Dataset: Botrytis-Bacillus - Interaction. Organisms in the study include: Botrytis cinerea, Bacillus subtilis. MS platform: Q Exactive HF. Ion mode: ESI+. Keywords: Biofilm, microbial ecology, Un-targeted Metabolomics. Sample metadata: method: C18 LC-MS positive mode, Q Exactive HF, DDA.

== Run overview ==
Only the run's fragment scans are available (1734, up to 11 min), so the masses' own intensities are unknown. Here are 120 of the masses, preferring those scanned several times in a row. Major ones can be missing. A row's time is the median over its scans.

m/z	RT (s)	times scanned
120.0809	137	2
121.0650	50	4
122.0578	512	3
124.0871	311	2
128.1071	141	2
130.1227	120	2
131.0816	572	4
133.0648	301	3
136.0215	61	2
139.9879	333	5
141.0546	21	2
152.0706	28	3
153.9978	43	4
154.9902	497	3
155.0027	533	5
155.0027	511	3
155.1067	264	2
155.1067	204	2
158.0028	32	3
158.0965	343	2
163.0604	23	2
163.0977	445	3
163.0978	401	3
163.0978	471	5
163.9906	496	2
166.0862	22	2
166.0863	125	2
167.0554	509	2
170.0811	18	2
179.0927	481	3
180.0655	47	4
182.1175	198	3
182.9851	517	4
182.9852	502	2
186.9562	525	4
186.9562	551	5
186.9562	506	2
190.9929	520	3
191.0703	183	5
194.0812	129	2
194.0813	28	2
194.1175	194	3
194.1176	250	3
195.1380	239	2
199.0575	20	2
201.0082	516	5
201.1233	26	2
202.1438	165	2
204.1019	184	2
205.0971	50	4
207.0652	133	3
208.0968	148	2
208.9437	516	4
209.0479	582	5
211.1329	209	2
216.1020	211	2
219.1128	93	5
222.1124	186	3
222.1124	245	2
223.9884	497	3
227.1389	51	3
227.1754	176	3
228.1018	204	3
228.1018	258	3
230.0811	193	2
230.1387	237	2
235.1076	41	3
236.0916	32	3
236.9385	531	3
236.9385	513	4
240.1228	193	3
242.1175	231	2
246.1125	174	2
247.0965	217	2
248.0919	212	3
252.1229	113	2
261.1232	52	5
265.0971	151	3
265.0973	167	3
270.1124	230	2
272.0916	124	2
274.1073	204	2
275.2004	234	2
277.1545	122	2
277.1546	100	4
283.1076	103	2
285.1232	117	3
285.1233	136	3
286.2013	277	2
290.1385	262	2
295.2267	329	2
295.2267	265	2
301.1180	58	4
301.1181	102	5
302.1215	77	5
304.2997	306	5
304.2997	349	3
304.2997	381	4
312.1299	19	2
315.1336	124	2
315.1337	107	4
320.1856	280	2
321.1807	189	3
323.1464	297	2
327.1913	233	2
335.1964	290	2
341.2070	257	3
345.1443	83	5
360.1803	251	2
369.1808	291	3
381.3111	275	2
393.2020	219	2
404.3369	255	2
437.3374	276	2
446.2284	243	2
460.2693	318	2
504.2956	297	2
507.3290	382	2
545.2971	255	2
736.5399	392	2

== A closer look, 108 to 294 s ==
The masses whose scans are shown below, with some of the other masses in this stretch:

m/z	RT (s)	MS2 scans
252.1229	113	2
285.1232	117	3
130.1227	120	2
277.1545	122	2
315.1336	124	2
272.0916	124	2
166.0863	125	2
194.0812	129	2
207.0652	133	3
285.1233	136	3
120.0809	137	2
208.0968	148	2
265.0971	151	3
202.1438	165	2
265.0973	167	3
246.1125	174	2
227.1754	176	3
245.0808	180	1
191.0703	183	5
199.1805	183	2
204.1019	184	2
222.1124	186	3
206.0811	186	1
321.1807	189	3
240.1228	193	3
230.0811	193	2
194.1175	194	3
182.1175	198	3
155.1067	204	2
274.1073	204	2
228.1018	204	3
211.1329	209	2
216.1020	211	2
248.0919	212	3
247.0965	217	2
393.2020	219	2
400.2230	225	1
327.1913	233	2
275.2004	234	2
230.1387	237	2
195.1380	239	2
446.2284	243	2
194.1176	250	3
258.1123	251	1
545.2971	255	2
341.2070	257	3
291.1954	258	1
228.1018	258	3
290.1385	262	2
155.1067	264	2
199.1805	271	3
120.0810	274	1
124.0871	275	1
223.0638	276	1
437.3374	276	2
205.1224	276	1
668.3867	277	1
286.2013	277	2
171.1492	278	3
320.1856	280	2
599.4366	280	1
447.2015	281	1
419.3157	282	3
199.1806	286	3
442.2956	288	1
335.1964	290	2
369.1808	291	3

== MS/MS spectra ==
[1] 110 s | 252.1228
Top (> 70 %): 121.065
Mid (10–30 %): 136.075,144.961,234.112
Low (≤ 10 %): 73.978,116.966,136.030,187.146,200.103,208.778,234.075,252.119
Ion formula probably C13H18NO4+. Another ion of the same compound would help confirm this. Estimated probability 0.87.
Fragment ions:
- 234.112: C13H16NO3+
- 136.075: C8H10NO+
- 121.065: C8H9O+

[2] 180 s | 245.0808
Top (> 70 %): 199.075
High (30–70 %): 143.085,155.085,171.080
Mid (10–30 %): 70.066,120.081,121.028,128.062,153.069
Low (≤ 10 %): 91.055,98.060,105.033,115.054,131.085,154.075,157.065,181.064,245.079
Mass differences fit CH2O2 to 199.075, C2H2O3 to 171.080. Low-mass fragments fit 155.085 C12H11+, 143.085 C11H11+, 105.033 C7H5O+, 98.060 C5H8NO+.

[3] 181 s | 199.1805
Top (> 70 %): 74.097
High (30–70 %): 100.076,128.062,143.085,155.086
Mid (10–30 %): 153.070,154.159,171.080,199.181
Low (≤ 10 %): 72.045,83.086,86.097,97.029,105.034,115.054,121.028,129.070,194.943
The ion is C11H23N2O+. Possibly formed in the source.

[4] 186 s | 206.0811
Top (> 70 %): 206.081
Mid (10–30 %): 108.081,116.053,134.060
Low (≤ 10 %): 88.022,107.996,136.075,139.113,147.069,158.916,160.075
Ion C11H12NO3+, likely [M+H]+ of C11H11NO3; structure open. Estimated probability 0.89.
Fragment ions:
- 206.081: C11H12NO3+ (precursor)
- 160.075: C10H10NO+
- 136.075: C8H10NO+
- 134.060: C8H8NO+
- 108.081: C7H10N+

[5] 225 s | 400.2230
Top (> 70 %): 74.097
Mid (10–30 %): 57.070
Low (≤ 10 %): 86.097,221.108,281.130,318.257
Candidate ion formulas, none certain: C22H30N3O4+, score 0.28. Low-mass fragments fit 74.097 C4H12N+.

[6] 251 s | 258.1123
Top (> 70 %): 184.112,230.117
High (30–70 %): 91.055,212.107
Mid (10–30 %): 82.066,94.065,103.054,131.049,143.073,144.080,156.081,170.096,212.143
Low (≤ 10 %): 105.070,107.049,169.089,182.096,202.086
Ion C15H16NO3+, likely [M+H]+ of C15H15NO3; structure open. Estimated probability 0.86.
Fragment ions:
- 230.117: C14H16NO2+
- 212.107: C14H14NO+
- 202.086: C12H12NO2+
- 184.112: C13H14N+
- 182.096: C13H12N+
- 170.096: C12H12N+
- 156.081: C11H10N+
- 144.080: C10H10N+
- 143.073: C10H9N+•
- 131.049: C9H7O+
- 107.049: C7H7O+
- 105.070: C8H9+
- 103.054: C8H7+
- 94.065: C6H8N+
- 91.055: C7H7+
- 82.066: C5H8N+
Chance of each structure for C15H15NO3 [M+H]+:
- 0.09 3-(3-formyl-2,5-dimethylpyrrol-1-yl)-4-methylbenzoic acid, Cc1ccc(C(=O)O)cc1-n1c(C)cc(C=O)c1C
- 0.06 Cc1ccc(C=O)n1C(Cc1ccccc1)C(=O)O (in silico)
- 0.85 none of these

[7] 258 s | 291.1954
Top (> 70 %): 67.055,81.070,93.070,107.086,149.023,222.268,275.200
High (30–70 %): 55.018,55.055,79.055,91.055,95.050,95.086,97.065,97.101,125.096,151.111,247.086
Ion C18H27O3+, likely [M+H]+ of C18H26O3; structure open. Estimated probability 0.82.
Fragment ions:
- 151.111: C10H15O+
- 149.023: C8H5O3+
- 125.096: C8H13O+
- 107.086: C8H11+
- 97.101: C7H13+
- 97.065: C6H9O+
- 95.086: C7H11+
- 95.050: C6H7O+
- 93.070: C7H9+
- 91.055: C7H7+
- 81.070: C6H9+
- 79.055: C6H7+
- 67.055: C5H7+
- 55.055: C4H7+
- 55.018: C3H3O+

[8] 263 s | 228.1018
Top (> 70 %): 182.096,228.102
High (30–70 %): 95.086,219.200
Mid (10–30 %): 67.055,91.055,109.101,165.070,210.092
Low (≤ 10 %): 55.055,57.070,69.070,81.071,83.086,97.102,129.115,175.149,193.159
Ion C14H14NO2+, likely [M+H]+ of C14H13NO2; structure open. Estimated probability 0.84.
Fragment ions:
- 228.102: C14H14NO2+ (precursor)
- 210.092: C14H12NO+
- 182.096: C13H12N+
- 165.070: C13H9+
- 91.055: C7H7+
- 81.071: C6H9+
- 69.070: C5H9+
- 67.055: C5H7+
- 57.070: C4H9+
- 55.055: C4H7+

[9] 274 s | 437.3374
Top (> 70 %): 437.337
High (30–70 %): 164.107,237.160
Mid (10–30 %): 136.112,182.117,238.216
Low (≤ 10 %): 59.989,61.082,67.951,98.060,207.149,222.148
The ion is C25H45N2O4+. Estimated probability 0.98.
Fragment ions:
- 437.337: C25H45N2O4+ (precursor)
- 238.216: C15H28NO+
- 237.160: C13H21N2O2+
- 207.149: C12H19N2O+
- 182.117: C10H16NO2+
- 164.107: C10H14NO+
- 136.112: C9H14N+
- 98.060: C5H8NO+

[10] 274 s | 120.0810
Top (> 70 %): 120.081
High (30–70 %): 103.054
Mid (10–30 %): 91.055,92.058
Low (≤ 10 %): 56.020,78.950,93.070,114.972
The ion is C8H10N+. Possibly formed in the source. Estimated probability 1.00.
Fragment ions:
- 120.081: C8H10N+ (precursor)
- 103.054: C8H7+
- 93.070: C7H9+
- 91.055: C7H7+

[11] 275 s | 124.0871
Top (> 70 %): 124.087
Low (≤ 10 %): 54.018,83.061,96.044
The ion is C6H10N3+. This scan alone may not settle the call.

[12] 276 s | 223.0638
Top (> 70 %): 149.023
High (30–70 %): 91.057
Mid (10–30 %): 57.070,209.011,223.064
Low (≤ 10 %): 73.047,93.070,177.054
Low-mass fragments fit 93.070 C7H9+, 57.070 C4H9+.

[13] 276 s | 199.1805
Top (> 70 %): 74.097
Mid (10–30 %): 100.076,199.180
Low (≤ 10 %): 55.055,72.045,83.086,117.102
Ion C11H23N2O+, likely [M+H]+ of C11H22N2O; structure open. Estimated probability 0.96. Likely class: Organic carbonic acids and derivatives.
Fragment ions:
- 199.180: C11H23N2O+ (precursor)
- 100.076: C5H10NO+
- 83.086: C6H11+
- 74.097: C4H12N+
- 72.045: C3H6NO+
Chance of each structure for C11H22N2O [M+H]+:
- 0.20 3-cyclohexyl-1,1-diethylurea, CCN(CC)C(=O)NC1CCCCC1
- 0.80 none of these

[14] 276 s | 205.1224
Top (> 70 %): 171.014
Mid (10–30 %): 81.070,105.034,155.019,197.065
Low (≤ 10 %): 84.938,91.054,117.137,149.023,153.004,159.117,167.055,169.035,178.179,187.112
Ion C13H17O2+, likely [M+H]+ of C13H16O2; structure open. Some main peaks are unassigned, so the spectrum may be mixed.

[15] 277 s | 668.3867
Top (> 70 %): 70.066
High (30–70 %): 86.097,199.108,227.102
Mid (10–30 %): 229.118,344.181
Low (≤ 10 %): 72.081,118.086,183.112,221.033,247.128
Ion formula probably C32H54N5O10+. Estimated probability 0.66.
Fragment ions:
- 344.181: C15H26N3O6+
- 229.118: C10H17N2O4+
- 227.102: C10H15N2O4+
- 199.108: C9H15N2O3+
- 183.112: C9H15N2O2+
- 86.097: C5H12N+
- 70.066: C4H8N+

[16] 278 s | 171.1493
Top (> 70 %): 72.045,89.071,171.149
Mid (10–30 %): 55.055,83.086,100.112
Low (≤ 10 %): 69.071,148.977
Ion C9H19N2O+, likely [M+H]+ of C9H18N2O; structure open. Estimated probability 0.90.
Fragment ions:
- 171.149: C9H19N2O+ (precursor)
- 100.112: C6H14N+
- 89.071: C3H9N2O+
- 83.086: C6H11+
- 72.045: C3H6NO+
- 55.055: C4H7+
Chance of each structure for C9H18N2O [M+H]+:
- 0.28 3-Cyclohexyl-1,1-dimethylurea, CN(C)C(=O)NC1CCCCC1
- 0.72 none of these

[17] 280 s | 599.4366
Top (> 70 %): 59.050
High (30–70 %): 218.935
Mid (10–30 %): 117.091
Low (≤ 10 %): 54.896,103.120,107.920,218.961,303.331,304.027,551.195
Likely PPG (10), CC(O)COC(C)COC(C)COC(C)COC(C)COC(C)COC(C)COC(C)COC(C)COC(C)CO (C30H62O11, [M+H]+). Estimated probability 0.71. Likely class: Organooxygen compounds. This scan alone may not settle the call.
Fragment ions:
- 117.091: C6H13O2+
- 59.050: C3H7O+
Chance of each structure for C30H62O11 [M+H]+:
- 0.71 PPG (10), CC(O)COC(C)COC(C)COC(C)COC(C)COC(C)COC(C)COC(C)COC(C)COC(C)CO
- 0.04 CC(O)COC(C)COC(C)COC(C)COC(C)COCC(C)OCC(C)OCC(C)OCC(C)OCC(C)O
- 0.25 none of these

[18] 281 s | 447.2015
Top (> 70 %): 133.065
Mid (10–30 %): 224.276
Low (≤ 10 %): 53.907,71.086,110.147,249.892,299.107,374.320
Ion formula probably C24H31O8+. Estimated probability 0.71.
Fragment ions:
- 299.107: C21H15O2+
- 133.065: C9H9O+
- 71.086: C5H11+

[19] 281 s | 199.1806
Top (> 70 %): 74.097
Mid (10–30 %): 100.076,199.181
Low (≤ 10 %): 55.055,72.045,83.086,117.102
Ion C11H23N2O+, likely [M+H]+ of C11H22N2O; structure open. Estimated probability 0.96. Likely class: Organic carbonic acids and derivatives.
Fragment ions:
- 199.181: C11H23N2O+ (precursor)
- 100.076: C5H10NO+
- 83.086: C6H11+
- 74.097: C4H12N+
- 72.045: C3H6NO+
Chance of each structure for C11H22N2O [M+H]+:
- 0.20 3-cyclohexyl-1,1-diethylurea, CCN(CC)C(=O)NC1CCCCC1
- 0.80 none of these

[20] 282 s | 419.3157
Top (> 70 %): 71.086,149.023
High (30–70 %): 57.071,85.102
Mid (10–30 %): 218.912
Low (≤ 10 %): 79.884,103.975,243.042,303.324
Ion C26H43O4+, likely [M+H]+ of C26H42O4; structure open. Estimated probability 0.97. Likely class: Benzene and substituted derivatives.
Fragment ions:
- 149.023: C8H5O3+
- 85.102: C6H13+
- 71.086: C5H11+
- 57.071: C4H9+

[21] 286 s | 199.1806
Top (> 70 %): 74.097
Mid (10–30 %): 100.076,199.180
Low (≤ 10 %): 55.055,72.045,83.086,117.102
Ion C11H23N2O+, likely [M+H]+ of C11H22N2O; structure open. Estimated probability 0.96. Likely class: Organic carbonic acids and derivatives.
Fragment ions:
- 199.180: C11H23N2O+ (precursor)
- 100.076: C5H10NO+
- 83.086: C6H11+
- 74.097: C4H12N+
- 72.045: C3H6NO+
Chance of each structure for C11H22N2O [M+H]+:
- 0.20 3-cyclohexyl-1,1-diethylurea, CCN(CC)C(=O)NC1CCCCC1
- 0.80 none of these

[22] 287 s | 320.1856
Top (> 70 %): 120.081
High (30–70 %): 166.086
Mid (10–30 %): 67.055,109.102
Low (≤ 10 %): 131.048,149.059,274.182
Level 3: related to the [M+H]+ ion of 3-hydroxynonanoyl phenylalanine, CCCCCCC(O)CC(=O)NC(Cc1ccccc1)C(=O)O, with -H2 (-2.0157 Da). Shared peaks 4, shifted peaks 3. Ion C18H26NO4+, neutral C18H25NO4. Reads as two fewer hydrogens (one more ring or double bond). The scaffold is a hypothesis.
Fragment ions:
- 166.086: C9H12NO2+
- 149.059: C9H9O2+
- 131.048: C9H7O+
- 120.081: C8H10N+
- 109.102: C8H13+
- 67.055: C5H7+

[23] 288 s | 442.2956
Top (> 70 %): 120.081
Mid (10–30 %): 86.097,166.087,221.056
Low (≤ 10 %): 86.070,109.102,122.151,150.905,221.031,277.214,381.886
Ion C27H40NO4+, likely [M+H]+ of C27H39NO4; structure open. Estimated probability 0.85. Likely class: Carboxylic acids and derivatives.
Fragment ions:
- 166.087: C9H12NO2+
- 120.081: C8H10N+
- 109.102: C8H13+
- 86.097: C5H12N+

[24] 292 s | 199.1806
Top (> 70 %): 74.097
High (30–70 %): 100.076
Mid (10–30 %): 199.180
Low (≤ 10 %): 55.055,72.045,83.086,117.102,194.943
Ion C11H23N2O+, likely [M+H]+ of C11H22N2O; structure open. Estimated probability 0.96. Likely class: Organic carbonic acids and derivatives.
Fragment ions:
- 199.180: C11H23N2O+ (precursor)
- 100.076: C5H10NO+
- 83.086: C6H11+
- 74.097: C4H12N+
- 72.045: C3H6NO+
Chance of each structure for C11H22N2O [M+H]+:
- 0.20 3-cyclohexyl-1,1-diethylurea, CCN(CC)C(=O)NC1CCCCC1
- 0.80 none of these

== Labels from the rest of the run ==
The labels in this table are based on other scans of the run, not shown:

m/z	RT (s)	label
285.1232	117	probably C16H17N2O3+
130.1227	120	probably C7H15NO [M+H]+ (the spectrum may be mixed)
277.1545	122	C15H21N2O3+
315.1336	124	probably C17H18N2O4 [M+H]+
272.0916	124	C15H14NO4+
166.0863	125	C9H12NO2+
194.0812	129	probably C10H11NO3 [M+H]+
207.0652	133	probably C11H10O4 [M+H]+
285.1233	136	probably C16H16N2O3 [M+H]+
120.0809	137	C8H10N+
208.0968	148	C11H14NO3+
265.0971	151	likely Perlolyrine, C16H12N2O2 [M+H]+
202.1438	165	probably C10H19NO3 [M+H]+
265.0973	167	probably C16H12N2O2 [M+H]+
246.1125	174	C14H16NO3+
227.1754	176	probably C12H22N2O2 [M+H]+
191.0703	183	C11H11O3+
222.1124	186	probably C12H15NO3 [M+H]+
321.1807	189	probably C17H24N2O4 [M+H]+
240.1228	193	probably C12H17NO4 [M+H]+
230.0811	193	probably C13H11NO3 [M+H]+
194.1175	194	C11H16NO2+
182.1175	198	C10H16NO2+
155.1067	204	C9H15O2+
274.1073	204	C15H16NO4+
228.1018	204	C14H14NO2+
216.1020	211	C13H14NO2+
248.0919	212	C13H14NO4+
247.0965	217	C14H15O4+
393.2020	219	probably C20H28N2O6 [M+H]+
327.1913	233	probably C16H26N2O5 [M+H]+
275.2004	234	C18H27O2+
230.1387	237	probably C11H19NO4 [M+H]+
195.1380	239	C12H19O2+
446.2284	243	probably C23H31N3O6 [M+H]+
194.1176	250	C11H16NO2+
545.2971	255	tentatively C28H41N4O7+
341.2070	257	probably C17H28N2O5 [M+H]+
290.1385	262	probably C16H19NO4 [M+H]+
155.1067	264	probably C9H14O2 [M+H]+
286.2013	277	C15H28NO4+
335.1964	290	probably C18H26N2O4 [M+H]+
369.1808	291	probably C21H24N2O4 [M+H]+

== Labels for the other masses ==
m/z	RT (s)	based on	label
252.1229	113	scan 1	tentatively C13H18NO4+
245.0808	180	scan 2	unknown
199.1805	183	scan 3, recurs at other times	probably C11H23N2O+ (perhaps background, or a peak's tail)
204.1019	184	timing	probably [M+H-H2O]+ of the molecule that gives 222.1124 (C12H15NO3)
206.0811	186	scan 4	probably C11H11NO3 [M+H]+
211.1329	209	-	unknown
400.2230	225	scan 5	unknown
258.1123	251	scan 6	probably C15H15NO3 [M+H]+
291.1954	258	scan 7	probably C18H26O3 [M+H]+
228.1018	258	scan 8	probably C14H13NO2 [M+H]+
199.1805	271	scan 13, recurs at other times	probably C11H22N2O [M+H]+ (perhaps background, or a peak's tail)
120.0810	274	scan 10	C8H10N+
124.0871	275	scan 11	probably C6H10N3+
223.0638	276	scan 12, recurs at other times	unknown (perhaps background, or a peak's tail)
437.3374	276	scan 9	C25H45N2O4+
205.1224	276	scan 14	probably C13H16O2 [M+H]+ (the spectrum may be mixed)
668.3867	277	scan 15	tentatively C32H54N5O10+
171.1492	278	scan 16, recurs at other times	probably C9H18N2O [M+H]+ (perhaps background, or a peak's tail)
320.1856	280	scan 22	probably C18H25NO4 [M+H]+
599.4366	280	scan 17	likely PPG (10), C30H62O11 [M+H]+, usually a lab contaminant
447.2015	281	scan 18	tentatively C24H31O8+
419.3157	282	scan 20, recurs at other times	probably C26H42O4 [M+H]+ (perhaps background, or a peak's tail)
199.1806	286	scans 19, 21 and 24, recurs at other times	probably C11H22N2O [M+H]+ (perhaps background, or a peak's tail)
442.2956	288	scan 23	probably C27H39NO4 [M+H]+

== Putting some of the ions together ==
- At 186 s, 2 masses probably come from one molecule, C12H15NO3: 222.1124 [M+H]+ and 204.1019 [M+H-H2O]+.